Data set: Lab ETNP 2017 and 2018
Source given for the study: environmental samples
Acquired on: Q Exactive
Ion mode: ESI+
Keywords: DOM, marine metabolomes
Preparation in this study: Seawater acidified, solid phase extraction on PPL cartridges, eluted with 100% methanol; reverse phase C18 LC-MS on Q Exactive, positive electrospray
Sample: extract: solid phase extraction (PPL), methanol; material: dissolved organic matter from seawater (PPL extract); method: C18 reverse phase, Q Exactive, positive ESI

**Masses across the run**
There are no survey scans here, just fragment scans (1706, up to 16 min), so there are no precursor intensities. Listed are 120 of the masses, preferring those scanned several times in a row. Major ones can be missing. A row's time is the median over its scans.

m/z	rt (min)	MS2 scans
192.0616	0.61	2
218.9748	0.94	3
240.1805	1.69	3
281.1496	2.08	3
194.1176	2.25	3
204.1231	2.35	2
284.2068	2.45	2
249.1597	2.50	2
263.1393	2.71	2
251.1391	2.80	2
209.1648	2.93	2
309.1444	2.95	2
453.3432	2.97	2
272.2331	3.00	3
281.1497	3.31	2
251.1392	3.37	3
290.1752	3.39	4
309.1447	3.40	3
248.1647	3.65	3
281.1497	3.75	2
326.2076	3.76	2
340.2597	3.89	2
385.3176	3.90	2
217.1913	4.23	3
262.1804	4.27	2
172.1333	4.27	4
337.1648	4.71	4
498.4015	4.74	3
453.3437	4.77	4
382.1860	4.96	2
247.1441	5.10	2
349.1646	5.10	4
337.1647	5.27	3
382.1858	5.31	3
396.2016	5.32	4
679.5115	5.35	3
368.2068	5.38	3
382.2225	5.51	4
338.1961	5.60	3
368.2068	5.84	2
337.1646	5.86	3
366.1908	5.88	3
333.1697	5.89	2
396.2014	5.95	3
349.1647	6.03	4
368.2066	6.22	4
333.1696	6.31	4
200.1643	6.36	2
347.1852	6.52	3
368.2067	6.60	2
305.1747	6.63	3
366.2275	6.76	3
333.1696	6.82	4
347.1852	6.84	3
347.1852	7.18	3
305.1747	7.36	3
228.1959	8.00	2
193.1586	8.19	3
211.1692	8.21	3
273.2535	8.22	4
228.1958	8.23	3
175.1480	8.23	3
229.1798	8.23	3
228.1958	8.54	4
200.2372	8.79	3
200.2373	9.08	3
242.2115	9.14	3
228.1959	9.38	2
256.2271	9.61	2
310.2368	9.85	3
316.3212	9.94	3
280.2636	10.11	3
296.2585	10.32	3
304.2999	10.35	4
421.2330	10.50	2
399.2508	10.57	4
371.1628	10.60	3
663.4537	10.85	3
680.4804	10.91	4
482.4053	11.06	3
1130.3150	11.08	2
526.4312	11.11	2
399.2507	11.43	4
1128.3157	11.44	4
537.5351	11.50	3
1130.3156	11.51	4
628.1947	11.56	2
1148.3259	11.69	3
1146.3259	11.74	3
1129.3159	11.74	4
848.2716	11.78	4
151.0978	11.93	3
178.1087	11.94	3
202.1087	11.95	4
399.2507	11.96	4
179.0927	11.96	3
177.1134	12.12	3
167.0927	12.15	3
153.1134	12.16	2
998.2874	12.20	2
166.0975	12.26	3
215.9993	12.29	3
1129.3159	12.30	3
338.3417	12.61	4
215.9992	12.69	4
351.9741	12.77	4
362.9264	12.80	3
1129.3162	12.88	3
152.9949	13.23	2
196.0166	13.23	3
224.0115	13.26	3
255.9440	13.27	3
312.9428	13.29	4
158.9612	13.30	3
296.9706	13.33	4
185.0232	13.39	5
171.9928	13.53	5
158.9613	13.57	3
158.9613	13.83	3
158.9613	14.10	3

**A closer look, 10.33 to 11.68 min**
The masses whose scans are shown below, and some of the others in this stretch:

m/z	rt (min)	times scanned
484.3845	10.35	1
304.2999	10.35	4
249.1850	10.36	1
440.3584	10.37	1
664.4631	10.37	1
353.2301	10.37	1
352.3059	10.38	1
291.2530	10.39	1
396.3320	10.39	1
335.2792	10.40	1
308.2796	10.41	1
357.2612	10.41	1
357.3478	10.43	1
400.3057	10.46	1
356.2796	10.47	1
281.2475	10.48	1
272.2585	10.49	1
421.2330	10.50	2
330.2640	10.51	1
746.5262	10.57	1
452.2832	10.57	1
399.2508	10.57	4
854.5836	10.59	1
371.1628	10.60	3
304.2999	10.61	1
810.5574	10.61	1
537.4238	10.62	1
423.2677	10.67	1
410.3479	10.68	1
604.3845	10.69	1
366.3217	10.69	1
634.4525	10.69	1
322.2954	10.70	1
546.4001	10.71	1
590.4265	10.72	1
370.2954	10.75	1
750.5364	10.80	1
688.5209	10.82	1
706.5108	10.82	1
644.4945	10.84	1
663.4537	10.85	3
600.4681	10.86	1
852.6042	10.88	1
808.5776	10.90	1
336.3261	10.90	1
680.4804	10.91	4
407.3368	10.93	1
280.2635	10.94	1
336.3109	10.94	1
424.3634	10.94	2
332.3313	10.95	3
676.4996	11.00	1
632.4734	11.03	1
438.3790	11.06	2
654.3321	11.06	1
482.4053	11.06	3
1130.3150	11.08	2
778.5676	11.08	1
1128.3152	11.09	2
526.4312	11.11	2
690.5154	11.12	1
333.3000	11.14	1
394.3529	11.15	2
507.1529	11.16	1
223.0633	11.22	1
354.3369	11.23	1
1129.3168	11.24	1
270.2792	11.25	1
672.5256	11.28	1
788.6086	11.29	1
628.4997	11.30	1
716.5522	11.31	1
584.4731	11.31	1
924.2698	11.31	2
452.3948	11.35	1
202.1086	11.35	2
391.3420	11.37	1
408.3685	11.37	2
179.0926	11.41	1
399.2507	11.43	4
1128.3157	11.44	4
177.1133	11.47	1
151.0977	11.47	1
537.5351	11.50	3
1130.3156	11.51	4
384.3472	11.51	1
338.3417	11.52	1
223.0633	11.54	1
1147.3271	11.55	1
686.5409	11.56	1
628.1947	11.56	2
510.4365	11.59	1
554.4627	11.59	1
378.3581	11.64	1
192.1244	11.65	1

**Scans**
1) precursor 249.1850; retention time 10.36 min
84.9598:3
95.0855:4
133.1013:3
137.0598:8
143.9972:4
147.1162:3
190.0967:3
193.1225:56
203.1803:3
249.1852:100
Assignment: Likely formula C16H24O2 ([M+H]+, ion C16H25O2+). (p = 0.92).
Chance of each structure for C16H24O2 [M+H]+:
- 36% 3',5'-Bis(tert-butyl)-4'-hydroxyacetophenone, CC(=O)c1cc(C(C)(C)C)c(O)c(C(C)(C)C)c1
- 64% not listed
Peak formulas, by exact mass:
- m/z 95.0855 C7H11+
- m/z 133.1013 C10H13+
- m/z 137.0598 C8H9O2+
- m/z 147.1162 C11H15+
- m/z 193.1225 C12H17O2+ (loss of C4H8)
- m/z 203.1803 C15H23+ (loss of CH2O2)
- m/z 249.1852 C16H25O2+ precursor

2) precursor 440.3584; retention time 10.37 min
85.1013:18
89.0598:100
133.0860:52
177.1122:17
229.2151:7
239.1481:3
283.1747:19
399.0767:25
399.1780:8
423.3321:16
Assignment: Likely formula C22H46O7 ([M+NH4]+, ion C22H50NO7+). (p = 0.98). Class: Organooxygen compounds.
Chance of each structure for C22H46O7 [M+NH4]+:
- 45% CCCCCCCCCCOCCOCCOCCOCCOCCOCCO
- 6% CC(C)CCCCCCCOCCOCCOCCOCCOCCOCCO
- 49% not listed
Peak formulas, by exact mass:
- m/z 85.1013 C6H13+
- m/z 89.0598 C4H9O2+
- m/z 133.0860 C6H13O3+
- m/z 177.1122 C8H17O4+
- m/z 283.1747 C12H27O7+
- m/z 423.3321 C22H47O7+ (loss of NH3)

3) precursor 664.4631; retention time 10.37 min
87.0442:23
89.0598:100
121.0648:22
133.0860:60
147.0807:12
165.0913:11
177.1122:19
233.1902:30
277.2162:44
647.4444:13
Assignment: Likely formula C34H62O11 ([M+NH4]+, ion C34H66NO11+). (p = 0.96).
Chance of each structure for C34H62O11 [M+NH4]+:
- 48% Oxtoxynol-10, CC(C)(C)CC(C)(C)c1ccc(OCCOCCOCCOCCOCCOCCOCCOCCOCCOCCO)cc1
- 10% CCCCCCCCc1ccc(OCCOCCOCCOCCOCCOCCOCCOCCOCCOCCO)cc1
- 42% not listed
Peak formulas, by exact mass:
- m/z 87.0442 C4H7O2+
- m/z 89.0598 C4H9O2+
- m/z 121.0648 C8H9O+
- m/z 133.0860 C6H13O3+
- m/z 147.0807 C10H11O+
- m/z 165.0913 C10H13O2+
- m/z 177.1122 C8H17O4+
- m/z 233.1902 C16H25O+
- m/z 277.2162 C18H29O2+

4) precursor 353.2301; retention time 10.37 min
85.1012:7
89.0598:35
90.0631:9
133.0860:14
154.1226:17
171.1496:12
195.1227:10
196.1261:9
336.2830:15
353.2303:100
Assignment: Best ion formula, uncertain: C18H34NaO5+.

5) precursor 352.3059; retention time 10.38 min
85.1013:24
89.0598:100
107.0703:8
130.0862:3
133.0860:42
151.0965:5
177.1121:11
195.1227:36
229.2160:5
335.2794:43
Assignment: Likely formula C18H38O5 ([M+NH4]+, ion C18H42NO5+). (p = 0.99). Class: Organooxygen compounds.
Chance of each structure for C18H38O5 [M+NH4]+:
- 37% 2-[2-[2-(2-decoxyethoxy)ethoxy]ethoxy]ethanol, CCCCCCCCCCOCCOCCOCCOCCO
- 5% 2-[2-[2-[2-(8-methylnonoxy)ethoxy]ethoxy]ethoxy]ethanol, CC(C)CCCCCCCOCCOCCOCCOCCO
- 58% not listed
Peak formulas, by exact mass:
- m/z 85.1013 C6H13+
- m/z 107.0703 C4H11O3+
- m/z 151.0965 C6H15O4+
- m/z 195.1227 C8H19O5+
- m/z 335.2794 C18H39O5+ (loss of NH3)

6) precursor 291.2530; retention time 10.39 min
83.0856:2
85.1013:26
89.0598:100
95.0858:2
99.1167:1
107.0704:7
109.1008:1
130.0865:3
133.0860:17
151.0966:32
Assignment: Composition C16H35O4+; not identified further. (p = 1.00).
Peak formulas, by exact mass:
- m/z 85.1013 C6H13+
- m/z 107.0704 C4H11O3+
- m/z 151.0966 C6H15O4+

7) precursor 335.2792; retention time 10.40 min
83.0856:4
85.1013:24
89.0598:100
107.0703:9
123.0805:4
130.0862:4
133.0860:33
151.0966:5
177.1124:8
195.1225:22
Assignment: Comes out with scan 5, and together they fit one molecule, C18H38O5, as [M+NH4]+ there and [M+H]+ here. The ion is then C18H39O5+.
Peak formulas, by exact mass:
- m/z 83.0856 C6H11+
- m/z 107.0703 C4H11O3+
- m/z 151.0966 C6H15O4+
- m/z 195.1225 C8H19O5+

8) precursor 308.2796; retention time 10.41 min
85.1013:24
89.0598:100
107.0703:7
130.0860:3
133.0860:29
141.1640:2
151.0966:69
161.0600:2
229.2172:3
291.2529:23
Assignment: [M+NH4]+ of C16H34O4; a weak lead is 2-[2-(2-decoxyethoxy)ethoxy]ethanol, CCCCCCCCCCOCCOCCOCCO or something close to it. (p = 0.56). Class: Organooxygen compounds.
Peak formulas, by exact mass:
- m/z 85.1013 C6H13+
- m/z 107.0703 C4H11O3+
- m/z 151.0966 C6H15O4+
- m/z 291.2529 C16H35O4+ (loss of NH3)

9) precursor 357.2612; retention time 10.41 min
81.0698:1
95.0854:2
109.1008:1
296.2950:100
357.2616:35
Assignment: Appears at about the same time as scan 5, and the two masses fit one molecule, C18H38O5, as [M+NH4]+ there and [M+Na]+ here. The ion is then C18H38NaO5+.

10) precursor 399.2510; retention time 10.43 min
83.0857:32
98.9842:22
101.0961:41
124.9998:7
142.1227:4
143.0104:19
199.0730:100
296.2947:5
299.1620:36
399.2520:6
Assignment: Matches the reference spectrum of Tri(butoxyethyl)phosphate. Formula C18H39O7P, ion [M+H]+, structure CCCCOCCOP(=O)(OCCOCCCC)OCCOCCCC. (Organic acids and derivatives > Organic phosphoric acids and derivatives).
Peak formulas, by exact mass:
- m/z 83.0857 C6H11+
- m/z 98.9842 H4O4P+
- m/z 101.0961 C6H13O+
- m/z 124.9998 C2H6O4P+
- m/z 143.0104 C2H8O5P+
- m/z 199.0730 C6H16O5P+
- m/z 299.1620 C12H28O6P+
- m/z 399.2520 C18H40O7P+ precursor

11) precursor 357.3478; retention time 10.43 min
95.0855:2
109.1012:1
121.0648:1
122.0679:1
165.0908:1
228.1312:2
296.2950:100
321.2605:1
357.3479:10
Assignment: Likely formula C21H44N2O2 ([M+H]+, ion C21H45N2O2+). (p = 0.89).
Chance of each structure for C21H44N2O2 [M+H]+:
- 43% 3-(hexadecanoylamino)-N,N-dimethylpropan-1-amine oxide, CCCCCCCCCCCCCCCC(=O)NCCC[N+](C)(C)[O-]
- 3% N-[3-(2-hydroxyethylamino)propyl]hexadecanamide, CCCCCCCCCCCCCCCC(=O)NCCCNCCO
- 54% not listed
Peak formulas, by exact mass:
- m/z 296.2950 C19H38NO+ (loss of C2H7NO)
- m/z 357.3479 C21H45N2O2+ precursor

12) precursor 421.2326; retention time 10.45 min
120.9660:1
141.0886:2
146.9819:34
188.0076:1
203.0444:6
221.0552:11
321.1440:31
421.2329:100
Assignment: Appears at about the same time as scan 10, and together they fit one molecule, C18H39O7P, as [M+H]+ there and [M+Na]+ here. The ion is then C18H39NaO7P+.
Chance of each structure for C18H39O7P [M+Na]+:
- 17% Tri(butoxyethyl)phosphate, CCCCOCCOP(=O)(OCCOCCCC)OCCOCCCC
- 83% not listed
Peak formulas, by exact mass:
- m/z 141.0886 C6H14NaO2+
- m/z 146.9819 C2H5NaO4P+
- m/z 203.0444 C6H13NaO4P+
- m/z 221.0552 C6H15NaO5P+
- m/z 321.1440 C12H27NaO6P+
- m/z 421.2329 C18H39NaO7P+ precursor

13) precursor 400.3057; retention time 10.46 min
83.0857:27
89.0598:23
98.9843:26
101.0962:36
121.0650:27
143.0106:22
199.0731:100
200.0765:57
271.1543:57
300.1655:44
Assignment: Likely formula C22H38O5 ([M+NH4]+, ion C22H42NO5+). Some main peaks are unassigned, so the spectrum may be mixed.

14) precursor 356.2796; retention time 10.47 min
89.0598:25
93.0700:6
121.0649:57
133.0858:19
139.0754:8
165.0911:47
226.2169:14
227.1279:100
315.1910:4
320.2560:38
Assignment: Composition C20H38NO4+; not identified further. (p = 1.00). Class: Benzene and substituted derivatives.
Peak formulas, by exact mass:
- m/z 93.0700 C7H9+
- m/z 121.0649 C8H9O+
- m/z 139.0754 C8H11O2+
- m/z 165.0911 C10H13O2+
- m/z 226.2169 C14H28NO+
- m/z 227.1279 C12H19O4+

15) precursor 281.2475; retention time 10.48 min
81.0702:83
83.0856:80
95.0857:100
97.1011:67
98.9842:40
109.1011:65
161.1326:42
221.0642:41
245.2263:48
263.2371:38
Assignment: Composition C18H33O2+; not identified further. (p = 1.00). Class: Fatty Acyls.
Peak formulas, by exact mass:
- m/z 81.0702 C6H9+
- m/z 83.0856 C6H11+
- m/z 95.0857 C7H11+
- m/z 97.1011 C7H13+
- m/z 109.1011 C8H13+
- m/z 245.2263 C18H29+ (loss of 2 H2O)
- m/z 263.2371 C18H31O+ (loss of H2O)

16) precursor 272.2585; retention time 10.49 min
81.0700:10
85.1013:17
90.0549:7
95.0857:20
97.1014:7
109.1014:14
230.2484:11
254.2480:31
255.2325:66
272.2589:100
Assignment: Level 3: C16H33NO2 | [M+H]+ | Myristoyl Ethanolamide or isomer | OCCNC(=O)CCCCCCCCCCCCC Shorthand NAE 14:0. Branching and double-bond position are not determined by this spectrum. Belongs to Organic nitrogen compounds / Organonitrogen compounds.
Peak formulas, by exact mass:
- m/z 81.0700 C6H9+
- m/z 85.1013 C6H13+
- m/z 95.0857 C7H11+
- m/z 97.1014 C7H13+
- m/z 109.1014 C8H13+
- m/z 254.2480 C16H32NO+ (loss of H2O)
- m/z 255.2325 C16H31O2+ (loss of NH3)
- m/z 272.2589 C16H34NO2+ precursor

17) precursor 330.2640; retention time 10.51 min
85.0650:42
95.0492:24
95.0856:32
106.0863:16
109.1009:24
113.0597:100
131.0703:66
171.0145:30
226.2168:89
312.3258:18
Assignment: Composition C18H36NO4+; not identified further. (p = 1.00).
Peak formulas, by exact mass:
- m/z 85.0650 C5H9O+
- m/z 95.0492 C6H7O+
- m/z 95.0856 C7H11+
- m/z 109.1009 C8H13+
- m/z 113.0597 C6H9O2+
- m/z 131.0703 C6H11O3+
- m/z 226.2168 C14H28NO+

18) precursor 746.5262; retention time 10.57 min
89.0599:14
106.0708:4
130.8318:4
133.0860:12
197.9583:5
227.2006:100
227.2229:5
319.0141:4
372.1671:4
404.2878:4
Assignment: [M+NH4]+ of C36H72O14; a weak lead is CCCCCCCCCCCC(=O)OCCOCCOCCOCCOCCOCCOCCOCCOCCOCCOCCOCCO or something close to it. (p = 0.56).
Peak formulas, by exact mass:
- m/z 89.0599 C4H9O2+
- m/z 133.0860 C6H13O3+
- m/z 227.2006 C14H27O2+

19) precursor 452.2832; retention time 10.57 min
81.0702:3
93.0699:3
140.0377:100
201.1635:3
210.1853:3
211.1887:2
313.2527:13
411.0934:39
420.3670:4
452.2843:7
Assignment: Likely formula C25H41NO4S ([M+H]+, ion C25H42NO4S+). (p = 0.85).
Chance of each structure for C25H41NO4S [M+H]+:
- 14% CCC=CCC=CCC=CCC=CCC=CCCCCCC(=O)N(C)CCS(=O)(=O)O (in silico)
- 86% not listed
Peak formulas, by exact mass:
- m/z 140.0377 C3H10NO3S+
- m/z 313.2527 C22H33O+
- m/z 452.2843 C25H42NO4S+ precursor

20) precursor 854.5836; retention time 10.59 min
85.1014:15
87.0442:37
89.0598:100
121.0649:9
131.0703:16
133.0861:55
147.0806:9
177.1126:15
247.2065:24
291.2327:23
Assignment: [M+NH4]+ of C43H80O15; a weak lead is CCCCCCCCCc1ccc(OCCOCCOCCOCCOCCOCCOCCOCCOCCOCCOCCOCCOCCOCCO)cc1 or something close to it. (p = 0.52).
Chance of each structure for C43H80O15 [M+NH4]+:
- 33% CCCCCCCCCc1ccc(OCCOCCOCCOCCOCCOCCOCCOCCOCCOCCOCCOCCOCCOCCO)cc1
- 6% CCC(C)CCC(CC)c1ccc(OCCOCCOCCOCCOCCOCCOCCOCCOCCOCCOCCOCCOCCOCCO)cc1
- 4% CCCCCCC(C)(C)c1ccc(OCCOCCOCCOCCOCCOCCOCCOCCOCCOCCOCCOCCOCCOCCO)cc1
- 57% not listed
Peak formulas, by exact mass:
- m/z 85.1014 C6H13+
- m/z 87.0442 C4H7O2+
- m/z 89.0598 C4H9O2+
- m/z 121.0649 C8H9O+
- m/z 131.0703 C6H11O3+
- m/z 133.0861 C6H13O3+
- m/z 147.0806 C10H11O+
- m/z 177.1126 C8H17O4+
- m/z 247.2065 C17H27O+
- m/z 291.2327 C19H31O2+

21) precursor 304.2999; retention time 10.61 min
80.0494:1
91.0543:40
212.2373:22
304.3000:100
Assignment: Composition C21H38N+; not identified further. (p = 1.00). Class: Benzene and substituted derivatives.
Peak formulas, by exact mass:
- m/z 91.0543 C7H7+
- m/z 212.2373 C14H30N+ (loss of C7H8)
- m/z 304.3000 C21H38N+ precursor

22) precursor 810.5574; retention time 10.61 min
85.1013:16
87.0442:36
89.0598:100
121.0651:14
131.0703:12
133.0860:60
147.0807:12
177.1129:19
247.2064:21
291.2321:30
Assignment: [M+NH4]+ of C41H76O14; a weak lead is CCCCCCCCCc1ccc(OCCOCCOCCOCCOCCOCCOCCOCCOCCOCCOCCOCCOCCO)cc1 or something close to it. (p = 0.52).
Chance of each structure for C41H76O14 [M+NH4]+:
- 23% CCCCCCCCCc1ccc(OCCOCCOCCOCCOCCOCCOCCOCCOCCOCCOCCOCCOCCO)cc1
- 5% CCCCCCC(C)(C)c1ccc(OCCOCCOCCOCCOCCOCCOCCOCCOCCOCCOCCOCCOCCO)cc1
- 5% CCC(C)CCC(CC)c1ccc(OCCOCCOCCOCCOCCOCCOCCOCCOCCOCCOCCOCCOCCO)cc1
- 3% CCCCCC(C)(CC)c1ccc(OCCOCCOCCOCCOCCOCCOCCOCCOCCOCCOCCOCCOCCO)cc1
- 64% not listed
Peak formulas, by exact mass:
- m/z 85.1013 C6H13+
- m/z 87.0442 C4H7O2+
- m/z 89.0598 C4H9O2+
- m/z 121.0651 C8H9O+
- m/z 131.0703 C6H11O3+
- m/z 133.0860 C6H13O3+
- m/z 147.0807 C10H11O+
- m/z 177.1129 C8H17O4+
- m/z 247.2064 C17H27O+
- m/z 291.2321 C19H31O2+

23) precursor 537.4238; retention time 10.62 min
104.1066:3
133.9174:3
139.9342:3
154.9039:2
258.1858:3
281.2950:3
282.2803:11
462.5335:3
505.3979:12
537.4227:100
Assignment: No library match. No confident formula. Losses from the precursor: CH4O to 505.3979. Small ions: 104.1066 C5H14NO+. Often a marker: 104.1066 (choline); isomers are possible.

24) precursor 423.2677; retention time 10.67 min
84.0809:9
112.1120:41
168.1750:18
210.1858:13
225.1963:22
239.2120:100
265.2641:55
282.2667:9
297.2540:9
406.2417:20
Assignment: Likely formula C23H38N2O3S ([M+H]+, ion C23H39N2O3S+). (p = 0.84).
Chance of each structure for C23H38N2O3S [M+H]+:
- 14% CCC1CCN(C(=O)OC(C)(C)C)C(C(=O)Nc2c(C)csc2C)(C(C)(C)C)C1
- 86% not listed
Peak formulas, by exact mass:
- m/z 84.0809 C5H10N+
- m/z 112.1120 C7H14N+
- m/z 168.1750 C11H22N+
- m/z 210.1858 C13H24NO+
- m/z 225.1963 C13H25N2O+
- m/z 239.2120 C14H27N2O+
- m/z 265.2641 C17H33N2+
- m/z 297.2540 C17H33N2O2+
- m/z 406.2417 C23H36NO3S+ (loss of NH3)

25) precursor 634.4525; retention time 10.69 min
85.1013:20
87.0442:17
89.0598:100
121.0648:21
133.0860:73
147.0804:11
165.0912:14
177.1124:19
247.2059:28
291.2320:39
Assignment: Level 2: Nonoxynol-9 | C33H60O10 | [M+NH4]+ | CCCCCCCCCc1ccc(OCCOCCOCCOCCOCCOCCOCCOCCOCCO)cc1 Stereochemistry is not determined.
Peak formulas, by exact mass:
- m/z 85.1013 C6H13+ (*CCCCCC)
- m/z 87.0442 C4H7O2+
- m/z 89.0598 C4H9O2+ (*CCOCCO)
- m/z 121.0648 C8H9O+
- m/z 133.0860 C6H13O3+ (*CCOCCOCCO)
- m/z 147.0804 C10H11O+
- m/z 165.0912 C10H13O2+
- m/z 177.1124 C8H17O4+ (*CCOCCOCCOCCO)
- m/z 247.2059 C17H27O+ (*CCOc1ccc(CCCCCCCCC)cc1)
- m/z 291.2320 C19H31O2+ (*CCOCCOc1ccc(CCCCCCCCC)cc1)

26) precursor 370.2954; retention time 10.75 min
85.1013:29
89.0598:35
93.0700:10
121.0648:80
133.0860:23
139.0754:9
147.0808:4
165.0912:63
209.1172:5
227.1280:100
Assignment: Likely formula C21H36O4 ([M+NH4]+, ion C21H40NO4+). (p = 0.99). Class: Phenol ethers.
Chance of each structure for C21H36O4 [M+NH4]+:
- 29% CCCCCCC(C)(C)c1ccc(OCCOCCOCCO)cc1
- 71% not listed
Peak formulas, by exact mass:
- m/z 85.1013 C6H13+
- m/z 93.0700 C7H9+
- m/z 121.0648 C8H9O+
- m/z 139.0754 C8H11O2+
- m/z 147.0808 C10H11O+
- m/z 165.0912 C10H13O2+
- m/z 227.1280 C12H19O4+

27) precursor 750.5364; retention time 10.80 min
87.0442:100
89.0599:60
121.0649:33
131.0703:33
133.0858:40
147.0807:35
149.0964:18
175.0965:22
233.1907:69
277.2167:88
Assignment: Likely formula C39H72O12 ([M+NH4]+, ion C39H76NO12+). (p = 0.96).
Peak formulas, by exact mass:
- m/z 87.0442 C4H7O2+
- m/z 89.0599 C4H9O2+
- m/z 121.0649 C8H9O+
- m/z 131.0703 C6H11O3+
- m/z 133.0858 C6H13O3+
- m/z 147.0807 C10H11O+
- m/z 149.0964 C10H13O+
- m/z 175.0965 C8H15O4+
- m/z 233.1907 C16H25O+
- m/z 277.2167 C18H29O2+

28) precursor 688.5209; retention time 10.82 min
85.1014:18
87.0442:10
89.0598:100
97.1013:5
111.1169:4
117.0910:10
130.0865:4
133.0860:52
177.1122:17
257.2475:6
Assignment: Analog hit: Polidocanol | CCCCCCCCCCCCOCCOCCOCCOCCOCCOCCOCCOCCOCCO | [M+NH4]+ | delta +88.0524 | +C4H8O2. Formula C34H70O12, [M+NH4]+. The scaffold is a hypothesis.
Peak formulas, by exact mass:
- m/z 85.1014 C6H13+
- m/z 87.0442 C4H7O2+
- m/z 89.0598 C4H9O2+
- m/z 97.1013 C7H13+
- m/z 111.1169 C8H15+
- m/z 117.0910 C6H13O2+
- m/z 133.0860 C6H13O3+
- m/z 177.1122 C8H17O4+
- m/z 257.2475 C16H33O2+

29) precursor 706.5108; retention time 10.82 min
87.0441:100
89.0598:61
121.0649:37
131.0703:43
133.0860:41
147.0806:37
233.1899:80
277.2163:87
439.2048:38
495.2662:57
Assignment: Composition C37H72NO11+; not identified further. (p = 0.97).
Peak formulas, by exact mass:
- m/z 87.0441 C4H7O2+
- m/z 121.0649 C8H9O+
- m/z 131.0703 C6H11O3+
- m/z 147.0806 C10H11O+
- m/z 233.1899 C16H25O+
- m/z 277.2163 C18H29O2+

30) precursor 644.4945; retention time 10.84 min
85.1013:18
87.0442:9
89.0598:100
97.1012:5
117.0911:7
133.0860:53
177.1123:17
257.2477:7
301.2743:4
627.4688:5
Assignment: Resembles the [M+NH4]+ spectrum of Polidocanol (CCCCCCCCCCCCOCCOCCOCCOCCOCCOCCOCCOCCOCCO, m/z 600.4681); the precursor differs by +C2H4O. Ion C32H70NO11+, neutral C32H66O11. The scaffold is a hypothesis.
Peak formulas, by exact mass:
- m/z 85.1013 C6H13+
- m/z 87.0442 C4H7O2+
- m/z 89.0598 C4H9O2+
- m/z 97.1012 C7H13+
- m/z 117.0911 C6H13O2+
- m/z 133.0860 C6H13O3+
- m/z 177.1123 C8H17O4+
- m/z 257.2477 C16H33O2+
- m/z 301.2743 C18H37O3+
- m/z 627.4688 C32H67O11+ (loss of NH3)

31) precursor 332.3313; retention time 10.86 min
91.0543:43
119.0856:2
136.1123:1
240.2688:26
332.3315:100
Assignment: Benzyl-dimethyl-tetradecylammonium, CCCCCCCCCCCCCC[N+](C)(C)Cc1ccccc1 or a close isomer (C23H42N, [M]+). (p = 0.99). Class: Benzene and substituted derivatives.
Peak formulas, by exact mass:
- m/z 91.0543 C7H7+
- m/z 119.0856 C9H11+
- m/z 240.2688 C16H34N+ (loss of C7H8)
- m/z 332.3315 C23H42N+ precursor

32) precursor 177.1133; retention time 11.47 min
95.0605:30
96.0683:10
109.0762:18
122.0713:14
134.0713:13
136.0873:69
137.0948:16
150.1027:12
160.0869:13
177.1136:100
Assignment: Composition C9H13N4+; not identified further. (p = 1.00).
Peak formulas, by exact mass:
- m/z 95.0605 C5H7N2+ (loss of C4H6N2)
- m/z 109.0762 C6H9N2+ (loss of C3H4N2)
- m/z 122.0713 C6H8N3+ (loss of C3H5N)
- m/z 134.0713 C7H8N3+ (loss of C2H5N)
- m/z 136.0873 C7H10N3+ (loss of C2H3N)
- m/z 137.0948 C7H11N3+•
- m/z 150.1027 C8H12N3+ (loss of HCN)
- m/z 160.0869 C9H10N3+ (loss of NH3)
- m/z 177.1136 C9H13N4+ precursor

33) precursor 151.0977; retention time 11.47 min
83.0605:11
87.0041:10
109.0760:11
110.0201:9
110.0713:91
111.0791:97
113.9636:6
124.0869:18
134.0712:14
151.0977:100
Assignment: Composition C7H11N4+; not identified further. (p = 0.99).
Peak formulas, by exact mass:
- m/z 83.0605 C4H7N2+ (loss of C3H4N2)
- m/z 109.0760 C6H9N2+ (loss of CH2N2)
- m/z 110.0713 C5H8N3+ (loss of C2H3N)
- m/z 124.0869 C6H10N3+ (loss of HCN)
- m/z 134.0712 C7H8N3+ (loss of NH3)
- m/z 151.0977 C7H11N4+ precursor

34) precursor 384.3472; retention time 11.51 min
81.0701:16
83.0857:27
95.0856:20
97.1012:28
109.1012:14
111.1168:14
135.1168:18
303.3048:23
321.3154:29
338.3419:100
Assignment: Likely formula C23H45NO3 ([M+H]+, ion C23H46NO3+). (p = 0.98).
Chance of each structure for C23H45NO3 [M+H]+:
- 14% 23-amino-23-oxotricosanoic acid, NC(=O)CCCCCCCCCCCCCCCCCCCCCC(=O)O
- 86% not listed
Peak formulas, by exact mass:
- m/z 81.0701 C6H9+
- m/z 83.0857 C6H11+
- m/z 95.0856 C7H11+
- m/z 97.1012 C7H13+
- m/z 109.1012 C8H13+
- m/z 111.1168 C8H15+
- m/z 135.1168 C10H15+
- m/z 303.3048 C22H39+
- m/z 321.3154 C22H41O+ (loss of CH5NO2)
- m/z 338.3419 C22H44NO+ (loss of CH2O2)

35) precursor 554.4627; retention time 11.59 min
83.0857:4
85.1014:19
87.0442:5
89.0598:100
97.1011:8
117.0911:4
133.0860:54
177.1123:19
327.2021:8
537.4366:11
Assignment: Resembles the [M+NH4]+ spectrum of Polidocanol (CCCCCCCCCCCCOCCOCCOCCOCCOCCOCCOCCOCCOCCO, m/z 600.4681); the precursor differs by -CH2O2. Likely C29H60O8, observed as [M+NH4]+. Treat the relationship as a lead only.
Peak formulas, by exact mass:
- m/z 83.0857 C6H11+
- m/z 85.1014 C6H13+
- m/z 87.0442 C4H7O2+
- m/z 97.1011 C7H13+
- m/z 117.0911 C6H13O2+
- m/z 327.2021 C14H31O8+
- m/z 537.4366 C29H61O8+ (loss of NH3)

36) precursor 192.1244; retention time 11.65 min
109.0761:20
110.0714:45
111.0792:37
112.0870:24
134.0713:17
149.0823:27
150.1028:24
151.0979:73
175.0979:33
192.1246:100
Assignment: Composition C9H14N5+; not identified further. (p = 1.00).
Peak formulas, by exact mass:
- m/z 109.0761 C6H9N2+ (loss of C3H5N3)
- m/z 110.0714 C5H8N3+ (loss of C4H6N2)
- m/z 112.0870 C5H10N3+ (loss of C4H4N2)
- m/z 134.0713 C7H8N3+ (loss of C2H6N2)
- m/z 149.0823 C7H9N4+ (loss of C2H5N)
- m/z 150.1028 C8H12N3+ (loss of CH2N2)
- m/z 151.0979 C7H11N4+ (loss of C2H3N)
- m/z 175.0979 C9H11N4+ (loss of NH3)
- m/z 192.1246 C9H14N5+ precursor

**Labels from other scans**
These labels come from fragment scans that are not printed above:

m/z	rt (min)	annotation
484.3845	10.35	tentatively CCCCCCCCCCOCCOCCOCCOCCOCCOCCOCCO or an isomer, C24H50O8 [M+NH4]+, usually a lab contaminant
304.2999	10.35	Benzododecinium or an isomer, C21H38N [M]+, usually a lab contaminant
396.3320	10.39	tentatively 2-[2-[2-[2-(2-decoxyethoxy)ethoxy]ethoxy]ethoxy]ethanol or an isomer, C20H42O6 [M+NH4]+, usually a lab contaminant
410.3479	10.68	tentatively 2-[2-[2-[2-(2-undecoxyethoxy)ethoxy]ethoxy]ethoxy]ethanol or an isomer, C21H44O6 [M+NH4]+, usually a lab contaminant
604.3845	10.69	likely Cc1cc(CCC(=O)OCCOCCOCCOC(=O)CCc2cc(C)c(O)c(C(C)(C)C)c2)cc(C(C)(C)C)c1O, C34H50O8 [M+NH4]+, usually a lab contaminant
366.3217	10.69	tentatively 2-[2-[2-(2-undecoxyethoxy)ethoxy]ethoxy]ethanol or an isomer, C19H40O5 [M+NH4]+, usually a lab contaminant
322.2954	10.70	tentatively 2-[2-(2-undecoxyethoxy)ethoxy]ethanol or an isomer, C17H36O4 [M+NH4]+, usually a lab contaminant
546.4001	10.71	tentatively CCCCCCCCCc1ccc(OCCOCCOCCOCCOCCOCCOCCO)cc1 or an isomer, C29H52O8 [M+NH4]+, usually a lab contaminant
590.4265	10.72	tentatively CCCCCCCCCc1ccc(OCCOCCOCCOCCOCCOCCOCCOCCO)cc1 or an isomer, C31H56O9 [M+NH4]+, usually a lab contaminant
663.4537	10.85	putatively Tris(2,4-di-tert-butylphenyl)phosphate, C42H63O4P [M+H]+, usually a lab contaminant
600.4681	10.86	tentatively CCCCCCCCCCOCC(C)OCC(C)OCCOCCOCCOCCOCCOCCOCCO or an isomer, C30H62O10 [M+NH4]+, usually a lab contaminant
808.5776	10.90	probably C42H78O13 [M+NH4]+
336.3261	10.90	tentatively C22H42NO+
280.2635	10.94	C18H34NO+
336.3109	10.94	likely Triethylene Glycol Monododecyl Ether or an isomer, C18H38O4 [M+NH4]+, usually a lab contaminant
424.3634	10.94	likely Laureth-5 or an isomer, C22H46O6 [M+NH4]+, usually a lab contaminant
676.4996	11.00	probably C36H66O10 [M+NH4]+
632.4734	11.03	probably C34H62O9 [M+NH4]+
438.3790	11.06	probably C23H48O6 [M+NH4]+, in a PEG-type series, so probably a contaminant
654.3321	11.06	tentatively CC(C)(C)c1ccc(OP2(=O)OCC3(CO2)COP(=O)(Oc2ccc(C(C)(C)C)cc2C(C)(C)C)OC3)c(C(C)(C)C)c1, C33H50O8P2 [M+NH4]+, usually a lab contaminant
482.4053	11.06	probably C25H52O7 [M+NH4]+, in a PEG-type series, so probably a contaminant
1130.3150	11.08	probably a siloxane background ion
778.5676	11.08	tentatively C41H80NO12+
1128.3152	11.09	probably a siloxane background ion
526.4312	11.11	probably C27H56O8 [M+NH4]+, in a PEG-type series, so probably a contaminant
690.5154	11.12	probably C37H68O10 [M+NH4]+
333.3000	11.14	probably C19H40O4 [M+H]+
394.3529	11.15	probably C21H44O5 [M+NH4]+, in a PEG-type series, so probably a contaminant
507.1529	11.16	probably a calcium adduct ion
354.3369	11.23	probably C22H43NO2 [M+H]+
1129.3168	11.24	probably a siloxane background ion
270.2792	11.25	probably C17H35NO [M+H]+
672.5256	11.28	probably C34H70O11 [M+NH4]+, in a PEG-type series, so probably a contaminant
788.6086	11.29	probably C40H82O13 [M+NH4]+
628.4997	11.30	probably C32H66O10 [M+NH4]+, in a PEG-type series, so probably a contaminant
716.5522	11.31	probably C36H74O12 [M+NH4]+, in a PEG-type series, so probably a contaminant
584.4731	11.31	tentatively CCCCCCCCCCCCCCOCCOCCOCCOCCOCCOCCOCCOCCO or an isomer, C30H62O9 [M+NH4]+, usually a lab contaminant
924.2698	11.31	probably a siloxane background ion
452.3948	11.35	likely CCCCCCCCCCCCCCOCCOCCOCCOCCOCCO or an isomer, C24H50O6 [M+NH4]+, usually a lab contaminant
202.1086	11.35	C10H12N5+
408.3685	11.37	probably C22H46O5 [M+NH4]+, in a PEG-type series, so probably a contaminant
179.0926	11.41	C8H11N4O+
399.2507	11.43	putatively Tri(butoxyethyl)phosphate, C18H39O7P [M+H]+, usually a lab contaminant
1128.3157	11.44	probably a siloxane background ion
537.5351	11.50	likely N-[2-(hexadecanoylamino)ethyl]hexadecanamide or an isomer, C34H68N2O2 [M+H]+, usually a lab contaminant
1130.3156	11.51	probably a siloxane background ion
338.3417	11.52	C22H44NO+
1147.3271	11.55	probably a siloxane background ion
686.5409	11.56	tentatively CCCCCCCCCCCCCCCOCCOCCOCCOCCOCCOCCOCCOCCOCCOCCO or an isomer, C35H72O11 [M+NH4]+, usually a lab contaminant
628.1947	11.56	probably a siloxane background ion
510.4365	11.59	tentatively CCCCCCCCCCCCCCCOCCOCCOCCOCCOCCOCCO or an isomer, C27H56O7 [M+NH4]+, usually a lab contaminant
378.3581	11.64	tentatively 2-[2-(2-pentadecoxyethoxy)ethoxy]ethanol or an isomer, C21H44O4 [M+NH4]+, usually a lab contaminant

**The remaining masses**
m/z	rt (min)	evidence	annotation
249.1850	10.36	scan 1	probably C16H24O2 [M+H]+
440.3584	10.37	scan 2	probably C22H46O7 [M+NH4]+, in a PEG-type series, so probably a contaminant
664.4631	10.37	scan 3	probably C34H62O11 [M+NH4]+
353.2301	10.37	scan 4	tentatively C18H34NaO5+
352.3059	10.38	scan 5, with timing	probably [M+NH4]+ of the molecule that gives 335.2792 (C18H38O5)
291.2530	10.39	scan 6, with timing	probably [M+H]+ of the molecule that gives 308.2796 (tentatively 2-[2-(2-decoxyethoxy)ethoxy]ethanol or an isomer), usually a lab contaminant
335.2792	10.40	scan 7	probably C18H38O5 [M+H]+
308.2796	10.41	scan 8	tentatively 2-[2-(2-decoxyethoxy)ethoxy]ethanol or an isomer, C16H34O4 [M+NH4]+, usually a lab contaminant
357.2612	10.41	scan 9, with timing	probably [M+Na]+ of the molecule that gives 335.2792 (C18H38O5)
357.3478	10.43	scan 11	probably C21H44N2O2 [M+H]+
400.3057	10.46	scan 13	probably C22H38O5 [M+NH4]+ (the spectrum may be mixed)
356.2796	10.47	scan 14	C20H38NO4+
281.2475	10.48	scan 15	C18H33O2+
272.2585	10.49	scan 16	tentatively Myristoyl Ethanolamide or an isomer, C16H33NO2 [M+H]+
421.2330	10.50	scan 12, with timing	probably [M+Na]+ of the molecule that gives 399.2508 (putatively Tri(butoxyethyl)phosphate), usually a lab contaminant
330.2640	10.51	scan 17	C18H36NO4+
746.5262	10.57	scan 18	tentatively CCCCCCCCCCCC(=O)OCCOCCOCCOCCOCCOCCOCCOCCOCCOCCOCCOCCO or an isomer, C36H72O14 [M+NH4]+, usually a lab contaminant
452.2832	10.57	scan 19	probably C25H41NO4S [M+H]+
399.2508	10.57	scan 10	putatively Tri(butoxyethyl)phosphate, C18H39O7P [M+H]+, usually a lab contaminant
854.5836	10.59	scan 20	tentatively CCCCCCCCCc1ccc(OCCOCCOCCOCCOCCOCCOCCOCCOCCOCCOCCOCCOCCOCCO)cc1 or an isomer, C43H80O15 [M+NH4]+, usually a lab contaminant
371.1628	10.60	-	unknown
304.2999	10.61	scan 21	C21H38N+
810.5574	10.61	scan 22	tentatively CCCCCCCCCc1ccc(OCCOCCOCCOCCOCCOCCOCCOCCOCCOCCOCCOCCOCCO)cc1 or an isomer, C41H76O14 [M+NH4]+, usually a lab contaminant
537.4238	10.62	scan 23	unknown
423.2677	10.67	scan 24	probably C23H38N2O3S [M+H]+
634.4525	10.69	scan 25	putatively Nonoxynol-9, C33H60O10 [M+NH4]+, usually a lab contaminant
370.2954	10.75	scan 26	probably C21H36O4 [M+NH4]+, in a PEG-type series, so probably a contaminant
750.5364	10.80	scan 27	probably C39H72O12 [M+NH4]+
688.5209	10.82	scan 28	probably C34H70O12 [M+NH4]+, in a PEG-type series, so probably a contaminant
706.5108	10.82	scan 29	C37H72NO11+
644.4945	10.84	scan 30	probably C32H66O11 [M+NH4]+, in a PEG-type series, so probably a contaminant
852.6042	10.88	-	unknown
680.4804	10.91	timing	probably [M+NH4]+ of the molecule that gives 663.4537 (putatively Tris(2,4-di-tert-butylphenyl)phosphate), usually a lab contaminant
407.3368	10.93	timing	probably [M+H]+ of the molecule that gives 424.3634 (likely Laureth-5 or an isomer), usually a lab contaminant
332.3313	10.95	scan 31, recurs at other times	Benzyl-dimethyl-tetradecylammonium or an isomer, C23H42N [M]+, usually a lab contaminant (perhaps background, or a peak's tail)
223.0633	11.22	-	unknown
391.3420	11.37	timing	probably [M+H]+ of the molecule that gives 408.3685 (C22H46O5), in a PEG-type series, so probably a contaminant
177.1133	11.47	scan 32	C9H13N4+
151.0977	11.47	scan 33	C7H11N4+
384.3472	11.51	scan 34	probably C23H45NO3 [M+H]+
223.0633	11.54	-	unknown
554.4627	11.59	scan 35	probably C29H60O8 [M+NH4]+, in a PEG-type series, so probably a contaminant
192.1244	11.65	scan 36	C9H14N5+

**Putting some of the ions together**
- At 10.40 min, 3 masses probably come from one molecule, C18H38O5: 335.2792 [M+H]+, 357.2612 [M+Na]+ and 352.3059 [M+NH4]+.
- At 10.41 min, 2 masses probably come from one molecule, tentatively 2-[2-(2-decoxyethoxy)ethoxy]ethanol or an isomer (C16H34O4), usually a lab contaminant: 308.2796 [M+NH4]+ and 291.2530 [M+H]+.
- At 10.57 min, 2 masses probably come from one molecule, putatively Tri(butoxyethyl)phosphate (C18H39O7P), usually a lab contaminant: 399.2508 [M+H]+ and 421.2330 [M+Na]+.
- At 10.85 min, 2 masses probably come from one molecule, putatively Tris(2,4-di-tert-butylphenyl)phosphate (C42H63O4P), usually a lab contaminant: 663.4537 [M+H]+ and 680.4804 [M+NH4]+.
- At 10.94 min, 2 masses probably come from one molecule, likely Laureth-5 or an isomer (C22H46O6), usually a lab contaminant: 424.3634 [M+NH4]+ and 407.3368 [M+H]+.
- At 11.37 min, 2 masses probably come from one molecule, C22H46O5, in a PEG-type series, so probably a contaminant: 408.3685 [M+NH4]+ and 391.3420 [M+H]+.